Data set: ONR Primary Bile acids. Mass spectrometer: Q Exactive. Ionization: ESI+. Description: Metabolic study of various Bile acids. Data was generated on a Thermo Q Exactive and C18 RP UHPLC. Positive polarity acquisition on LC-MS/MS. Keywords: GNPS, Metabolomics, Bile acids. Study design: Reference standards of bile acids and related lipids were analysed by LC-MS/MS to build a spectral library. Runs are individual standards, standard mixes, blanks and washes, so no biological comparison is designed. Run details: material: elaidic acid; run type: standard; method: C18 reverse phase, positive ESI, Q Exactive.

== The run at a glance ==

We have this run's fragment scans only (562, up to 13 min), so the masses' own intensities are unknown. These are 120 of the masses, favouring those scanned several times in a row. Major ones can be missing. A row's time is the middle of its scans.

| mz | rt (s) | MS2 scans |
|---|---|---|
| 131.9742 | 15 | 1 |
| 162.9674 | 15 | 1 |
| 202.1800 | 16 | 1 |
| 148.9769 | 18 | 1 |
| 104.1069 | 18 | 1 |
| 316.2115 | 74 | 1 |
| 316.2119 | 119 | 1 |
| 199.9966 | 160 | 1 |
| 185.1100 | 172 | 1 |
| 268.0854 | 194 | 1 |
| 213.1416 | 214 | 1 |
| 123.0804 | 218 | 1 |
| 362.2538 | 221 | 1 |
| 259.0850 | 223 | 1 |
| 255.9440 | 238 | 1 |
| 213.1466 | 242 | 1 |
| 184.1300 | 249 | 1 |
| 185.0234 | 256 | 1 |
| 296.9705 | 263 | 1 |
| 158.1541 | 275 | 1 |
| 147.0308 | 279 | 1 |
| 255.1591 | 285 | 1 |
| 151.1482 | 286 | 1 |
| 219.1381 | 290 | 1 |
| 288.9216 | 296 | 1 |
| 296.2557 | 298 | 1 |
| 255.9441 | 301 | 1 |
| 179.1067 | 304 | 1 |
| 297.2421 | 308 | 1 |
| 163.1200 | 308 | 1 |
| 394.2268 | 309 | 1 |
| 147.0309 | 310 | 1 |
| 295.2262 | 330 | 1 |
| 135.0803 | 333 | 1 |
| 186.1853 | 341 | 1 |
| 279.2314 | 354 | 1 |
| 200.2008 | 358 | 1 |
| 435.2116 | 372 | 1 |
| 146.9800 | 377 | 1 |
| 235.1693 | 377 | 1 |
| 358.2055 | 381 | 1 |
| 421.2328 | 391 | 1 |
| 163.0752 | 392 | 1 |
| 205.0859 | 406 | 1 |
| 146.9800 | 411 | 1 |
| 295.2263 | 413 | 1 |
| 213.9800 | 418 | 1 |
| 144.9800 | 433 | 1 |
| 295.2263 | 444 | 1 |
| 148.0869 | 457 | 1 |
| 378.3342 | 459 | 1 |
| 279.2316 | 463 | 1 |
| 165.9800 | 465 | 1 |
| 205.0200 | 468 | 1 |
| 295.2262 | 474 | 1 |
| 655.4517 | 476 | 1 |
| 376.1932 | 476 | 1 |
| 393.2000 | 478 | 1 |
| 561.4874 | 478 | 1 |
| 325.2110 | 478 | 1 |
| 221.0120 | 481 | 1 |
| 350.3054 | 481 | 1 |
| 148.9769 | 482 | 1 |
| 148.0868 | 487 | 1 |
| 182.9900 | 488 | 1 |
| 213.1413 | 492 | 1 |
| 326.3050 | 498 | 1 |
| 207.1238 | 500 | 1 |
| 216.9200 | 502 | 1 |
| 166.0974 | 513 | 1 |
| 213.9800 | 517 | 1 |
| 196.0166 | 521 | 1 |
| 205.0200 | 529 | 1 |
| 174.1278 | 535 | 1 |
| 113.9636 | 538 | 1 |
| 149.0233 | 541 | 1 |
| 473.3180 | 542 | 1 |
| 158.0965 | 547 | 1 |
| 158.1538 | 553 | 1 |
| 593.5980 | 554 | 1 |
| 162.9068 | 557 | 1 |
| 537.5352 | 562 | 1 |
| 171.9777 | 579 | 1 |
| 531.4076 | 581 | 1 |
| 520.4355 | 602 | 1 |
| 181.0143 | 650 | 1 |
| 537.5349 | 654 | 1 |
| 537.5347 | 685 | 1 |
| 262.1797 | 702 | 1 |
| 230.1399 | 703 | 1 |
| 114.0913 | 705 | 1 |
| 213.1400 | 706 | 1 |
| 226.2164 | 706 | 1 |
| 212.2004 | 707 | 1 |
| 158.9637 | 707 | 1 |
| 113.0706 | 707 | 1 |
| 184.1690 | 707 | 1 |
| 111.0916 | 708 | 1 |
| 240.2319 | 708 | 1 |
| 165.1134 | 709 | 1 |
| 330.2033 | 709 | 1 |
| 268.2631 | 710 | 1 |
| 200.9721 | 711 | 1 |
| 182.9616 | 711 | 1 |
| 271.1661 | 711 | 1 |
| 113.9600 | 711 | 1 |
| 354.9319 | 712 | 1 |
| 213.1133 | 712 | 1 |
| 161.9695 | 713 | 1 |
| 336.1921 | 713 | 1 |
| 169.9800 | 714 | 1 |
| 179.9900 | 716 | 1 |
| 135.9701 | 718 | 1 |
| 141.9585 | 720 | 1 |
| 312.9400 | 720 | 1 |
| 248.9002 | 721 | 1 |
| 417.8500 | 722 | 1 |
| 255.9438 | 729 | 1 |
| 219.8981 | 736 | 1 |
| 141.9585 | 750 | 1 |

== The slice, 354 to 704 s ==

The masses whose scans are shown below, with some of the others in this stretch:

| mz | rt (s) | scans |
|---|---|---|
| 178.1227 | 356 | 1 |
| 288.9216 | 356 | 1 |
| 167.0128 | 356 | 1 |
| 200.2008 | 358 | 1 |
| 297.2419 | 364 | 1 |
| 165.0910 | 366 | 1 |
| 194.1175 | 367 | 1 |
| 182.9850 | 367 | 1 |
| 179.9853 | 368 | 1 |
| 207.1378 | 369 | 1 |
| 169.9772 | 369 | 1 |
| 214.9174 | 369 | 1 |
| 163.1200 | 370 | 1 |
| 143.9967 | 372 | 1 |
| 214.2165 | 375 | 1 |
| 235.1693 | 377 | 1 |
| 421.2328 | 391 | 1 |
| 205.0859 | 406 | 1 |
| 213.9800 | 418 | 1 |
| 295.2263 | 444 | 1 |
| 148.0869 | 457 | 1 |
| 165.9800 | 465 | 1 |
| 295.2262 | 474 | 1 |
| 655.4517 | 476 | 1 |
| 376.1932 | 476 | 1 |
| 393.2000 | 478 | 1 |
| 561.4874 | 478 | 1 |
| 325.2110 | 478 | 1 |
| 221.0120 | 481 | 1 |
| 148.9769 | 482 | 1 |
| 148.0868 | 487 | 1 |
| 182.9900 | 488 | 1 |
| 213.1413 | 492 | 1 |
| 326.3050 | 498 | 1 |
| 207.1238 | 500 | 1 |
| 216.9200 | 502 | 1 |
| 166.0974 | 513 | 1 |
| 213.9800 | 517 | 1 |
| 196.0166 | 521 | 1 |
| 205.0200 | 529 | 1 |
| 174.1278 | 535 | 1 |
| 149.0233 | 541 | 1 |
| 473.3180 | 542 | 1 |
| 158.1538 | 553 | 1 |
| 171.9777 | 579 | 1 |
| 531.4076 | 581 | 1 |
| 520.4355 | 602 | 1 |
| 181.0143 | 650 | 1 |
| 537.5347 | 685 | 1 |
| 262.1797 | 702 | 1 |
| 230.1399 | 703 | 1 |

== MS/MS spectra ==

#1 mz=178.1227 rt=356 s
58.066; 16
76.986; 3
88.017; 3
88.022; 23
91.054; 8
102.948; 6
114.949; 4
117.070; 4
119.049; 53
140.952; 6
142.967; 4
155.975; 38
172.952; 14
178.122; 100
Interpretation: The ion is C11H16NO+.

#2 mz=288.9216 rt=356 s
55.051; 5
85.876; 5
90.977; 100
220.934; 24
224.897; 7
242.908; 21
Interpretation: Likely inorganic or metal-containing ion. A better scan would help confirm this.

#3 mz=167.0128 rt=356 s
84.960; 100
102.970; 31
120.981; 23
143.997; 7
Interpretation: Likely inorganic or metal-containing ion.

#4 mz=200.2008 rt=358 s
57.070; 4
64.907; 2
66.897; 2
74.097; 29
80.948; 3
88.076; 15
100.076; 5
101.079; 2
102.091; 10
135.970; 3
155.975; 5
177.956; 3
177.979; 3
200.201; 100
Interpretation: Ion C12H26NO+, likely [M+H]+ of C12H25NO; structure open.
Assigned peaks: 57.070 = C4H9+; 74.097 = C4H12N+; 88.076 = C4H10NO+; 100.076 = C5H10NO+; 102.091 = C5H12NO+; 200.201 = C12H26NO+ (precursor)
Structure candidates for C12H25NO [M+H]+, most likely first: 23% N,N-diethyloctanamide, CCCCCCCC(=O)N(CC)CC; 4% Dodecanamide, CCCCCCCCCCCC(N)=O; 73% something else

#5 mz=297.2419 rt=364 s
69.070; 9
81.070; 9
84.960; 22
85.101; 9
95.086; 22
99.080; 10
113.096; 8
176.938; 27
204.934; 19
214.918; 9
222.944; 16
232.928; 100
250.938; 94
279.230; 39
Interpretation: The ion is C18H33O3+. Some main peaks are unassigned, so the spectrum may be mixed.

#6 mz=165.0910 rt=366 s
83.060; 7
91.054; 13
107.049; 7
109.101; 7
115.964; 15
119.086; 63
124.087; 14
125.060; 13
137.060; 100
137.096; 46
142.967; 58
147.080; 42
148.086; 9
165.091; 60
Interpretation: Ion C10H13O2+, likely [M+H]+ of C10H12O2; structure open.
Assigned peaks: 91.054 = C7H7+; 107.049 = C7H7O+; 109.101 = C8H13+; 119.086 = C9H11+; 125.060 = C7H9O2+; 137.060 = C8H9O2+; 137.096 = C9H13O+; 147.080 = C10H11O+; 165.091 = C10H13O2+ (precursor)
Structure candidates for C10H12O2 [M+H]+, most likely first: 26% Thymoquinone, CC1=CC(=O)C(C(C)C)=CC1=O; 9% 3-methyl-6-propan-2-ylcyclohexa-3,5-diene-1,2-dione, CC1=CC=C(C(C)C)C(=O)C1=O; 7% 2-methyl-6-propan-2-ylcyclohexa-2,5-diene-1,4-dione, CC1=CC(=O)C=C(C(C)C)C1=O; 5% 2-ethylidene-4-propan-2-ylcyclopent-4-ene-1,3-dione, CC=C1C(=O)C=C(C(C)C)C1=O; 4% 2,6-dimethyl-2,3-dihydro-1-benzofuran-4-ol, Cc1cc(O)c2c(c1)OC(C)C2; 49% something else

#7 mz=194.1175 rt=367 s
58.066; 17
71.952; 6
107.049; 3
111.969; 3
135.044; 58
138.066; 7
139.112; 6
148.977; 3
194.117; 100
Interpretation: [M]+ of C11H16NO2; best candidate, uncertain: (4-carboxyphenyl)methyl-trimethylazanium, C[N+](C)(C)Cc1ccc(C(=O)O)cc1.
Assigned peaks: 58.066 = C3H8N+; 107.049 = C7H7O+; 135.044 = C8H7O2+; 139.112 = C9H15O+; 194.117 = C11H16NO2+ (precursor)
Structure candidates for C11H16NO2 [M]+, most likely first: 56% (4-carboxyphenyl)methyl-trimethylazanium, C[N+](C)(C)Cc1ccc(C(=O)O)cc1; 6% (3-carboxyphenyl)methyl-trimethylazanium, C[N+](C)(C)Cc1cccc(C(=O)O)c1; 38% something else

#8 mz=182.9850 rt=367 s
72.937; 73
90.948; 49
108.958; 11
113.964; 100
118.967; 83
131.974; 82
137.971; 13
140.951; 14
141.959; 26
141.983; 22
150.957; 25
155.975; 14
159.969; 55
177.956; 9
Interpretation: Likely inorganic or metal-containing ion.

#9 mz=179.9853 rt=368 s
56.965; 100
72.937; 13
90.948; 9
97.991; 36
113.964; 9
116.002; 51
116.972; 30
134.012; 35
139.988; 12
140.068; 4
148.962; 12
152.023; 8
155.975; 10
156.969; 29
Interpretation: Likely inorganic or metal-containing ion.

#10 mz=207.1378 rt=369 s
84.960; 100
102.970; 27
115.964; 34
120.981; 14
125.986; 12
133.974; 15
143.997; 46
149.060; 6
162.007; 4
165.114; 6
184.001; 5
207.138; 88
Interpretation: Ion formula probably C13H19O2+. The call may need more than this one scan. Some main peaks are unassigned, so the spectrum may be mixed.

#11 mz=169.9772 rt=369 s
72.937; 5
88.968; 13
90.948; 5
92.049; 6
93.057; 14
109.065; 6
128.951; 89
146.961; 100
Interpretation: Likely inorganic or metal-containing ion.

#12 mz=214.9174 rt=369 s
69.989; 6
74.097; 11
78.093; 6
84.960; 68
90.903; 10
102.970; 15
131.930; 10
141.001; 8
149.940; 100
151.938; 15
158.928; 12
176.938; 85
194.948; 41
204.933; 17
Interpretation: Likely inorganic or metal-containing ion.

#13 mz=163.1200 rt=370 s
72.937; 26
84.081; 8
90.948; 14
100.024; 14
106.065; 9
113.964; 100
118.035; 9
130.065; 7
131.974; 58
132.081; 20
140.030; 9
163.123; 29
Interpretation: Likely inorganic or metal-containing ion. A better scan would help confirm this.

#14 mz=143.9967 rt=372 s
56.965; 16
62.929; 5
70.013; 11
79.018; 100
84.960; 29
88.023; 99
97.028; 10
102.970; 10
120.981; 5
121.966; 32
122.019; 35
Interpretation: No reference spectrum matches. No confident formula.

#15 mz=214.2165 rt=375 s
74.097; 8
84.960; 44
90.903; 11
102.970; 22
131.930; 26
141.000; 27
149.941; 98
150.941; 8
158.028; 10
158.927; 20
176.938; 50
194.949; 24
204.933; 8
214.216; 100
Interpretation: Likely inorganic or metal-containing ion. A better scan would help confirm this.

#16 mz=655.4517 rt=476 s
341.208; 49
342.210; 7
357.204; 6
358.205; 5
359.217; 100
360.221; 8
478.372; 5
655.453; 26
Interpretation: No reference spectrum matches. Ranked ion formulas (unconfirmed): C35H63N2O9+ 0.13.

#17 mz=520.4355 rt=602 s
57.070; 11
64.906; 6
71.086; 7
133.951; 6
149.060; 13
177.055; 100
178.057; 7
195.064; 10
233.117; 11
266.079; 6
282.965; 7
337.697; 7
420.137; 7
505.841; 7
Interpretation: Ion C32H58NO4+, likely [M+NH4]+ of C32H54O4; structure open. A better scan would help confirm this.
Assigned peaks: 57.070 = C4H9+; 71.086 = C5H11+; 149.060 = C9H9O2+; 177.055 = C10H9O3+; 233.117 = C14H17O3+

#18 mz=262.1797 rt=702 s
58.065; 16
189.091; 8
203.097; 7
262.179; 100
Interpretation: The ion is C16H24NO2+.
Assigned peaks: 58.065 = C3H8N+; 189.091 = C12H13O2+; 262.179 = C16H24NO2+ (precursor)

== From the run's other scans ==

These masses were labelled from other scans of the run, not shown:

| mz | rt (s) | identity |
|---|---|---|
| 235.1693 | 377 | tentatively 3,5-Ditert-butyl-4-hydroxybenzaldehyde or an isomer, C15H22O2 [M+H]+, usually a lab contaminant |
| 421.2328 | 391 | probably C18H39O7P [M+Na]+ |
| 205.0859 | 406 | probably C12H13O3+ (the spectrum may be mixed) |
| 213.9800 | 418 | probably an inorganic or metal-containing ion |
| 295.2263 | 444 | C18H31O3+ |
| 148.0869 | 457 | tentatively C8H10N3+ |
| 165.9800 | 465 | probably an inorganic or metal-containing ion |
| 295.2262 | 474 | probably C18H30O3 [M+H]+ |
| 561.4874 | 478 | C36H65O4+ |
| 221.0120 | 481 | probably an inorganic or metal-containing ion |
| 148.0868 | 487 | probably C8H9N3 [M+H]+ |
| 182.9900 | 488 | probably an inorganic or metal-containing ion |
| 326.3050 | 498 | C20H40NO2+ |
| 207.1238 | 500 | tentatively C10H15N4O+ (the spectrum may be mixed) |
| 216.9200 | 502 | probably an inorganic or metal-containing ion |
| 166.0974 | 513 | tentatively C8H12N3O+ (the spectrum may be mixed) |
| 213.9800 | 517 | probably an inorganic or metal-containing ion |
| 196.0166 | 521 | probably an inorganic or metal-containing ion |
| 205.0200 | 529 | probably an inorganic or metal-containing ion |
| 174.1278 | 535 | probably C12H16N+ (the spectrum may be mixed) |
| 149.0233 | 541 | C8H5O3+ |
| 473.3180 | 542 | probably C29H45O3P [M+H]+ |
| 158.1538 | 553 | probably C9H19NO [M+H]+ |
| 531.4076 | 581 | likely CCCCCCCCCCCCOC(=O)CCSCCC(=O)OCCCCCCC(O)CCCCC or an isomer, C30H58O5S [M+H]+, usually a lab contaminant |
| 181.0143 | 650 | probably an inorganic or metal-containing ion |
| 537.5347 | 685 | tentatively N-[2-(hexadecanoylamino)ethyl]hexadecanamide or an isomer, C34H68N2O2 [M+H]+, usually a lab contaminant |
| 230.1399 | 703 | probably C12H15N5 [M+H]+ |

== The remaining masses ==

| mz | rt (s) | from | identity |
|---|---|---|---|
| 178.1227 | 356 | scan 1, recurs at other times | probably C11H16NO+ (perhaps background, or a peak's tail) |
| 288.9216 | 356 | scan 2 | probably an inorganic or metal-containing ion |
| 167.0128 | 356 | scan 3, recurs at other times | probably an inorganic or metal-containing ion (perhaps background, or a peak's tail) |
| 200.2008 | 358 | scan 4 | probably C12H25NO [M+H]+ |
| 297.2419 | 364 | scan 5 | probably C18H33O3+ (the spectrum may be mixed) |
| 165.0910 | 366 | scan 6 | probably C10H12O2 [M+H]+ |
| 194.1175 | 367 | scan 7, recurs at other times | tentatively (4-carboxyphenyl)methyl-trimethylazanium, C11H16NO2 [M]+, usually a lab contaminant (perhaps background, or a peak's tail) |
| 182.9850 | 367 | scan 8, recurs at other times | probably an inorganic or metal-containing ion (perhaps background, or a peak's tail) |
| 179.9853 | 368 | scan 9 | probably an inorganic or metal-containing ion |
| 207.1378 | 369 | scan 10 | tentatively C13H19O2+ (the spectrum may be mixed) |
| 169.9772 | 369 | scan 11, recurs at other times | probably an inorganic or metal-containing ion (perhaps background, or a peak's tail) |
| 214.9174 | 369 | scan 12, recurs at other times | probably an inorganic or metal-containing ion (perhaps background, or a peak's tail) |
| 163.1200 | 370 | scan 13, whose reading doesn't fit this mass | unlabelled |
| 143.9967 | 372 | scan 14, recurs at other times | unlabelled (perhaps background, or a peak's tail) |
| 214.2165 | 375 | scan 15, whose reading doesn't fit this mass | unlabelled |
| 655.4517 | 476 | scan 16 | unlabelled |
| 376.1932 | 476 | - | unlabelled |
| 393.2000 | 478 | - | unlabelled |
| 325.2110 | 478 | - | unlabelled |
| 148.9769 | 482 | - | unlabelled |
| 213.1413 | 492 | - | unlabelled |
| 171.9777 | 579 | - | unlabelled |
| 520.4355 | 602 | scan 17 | probably C32H54O4 [M+NH4]+ |
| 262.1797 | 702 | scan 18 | C16H24NO2+ |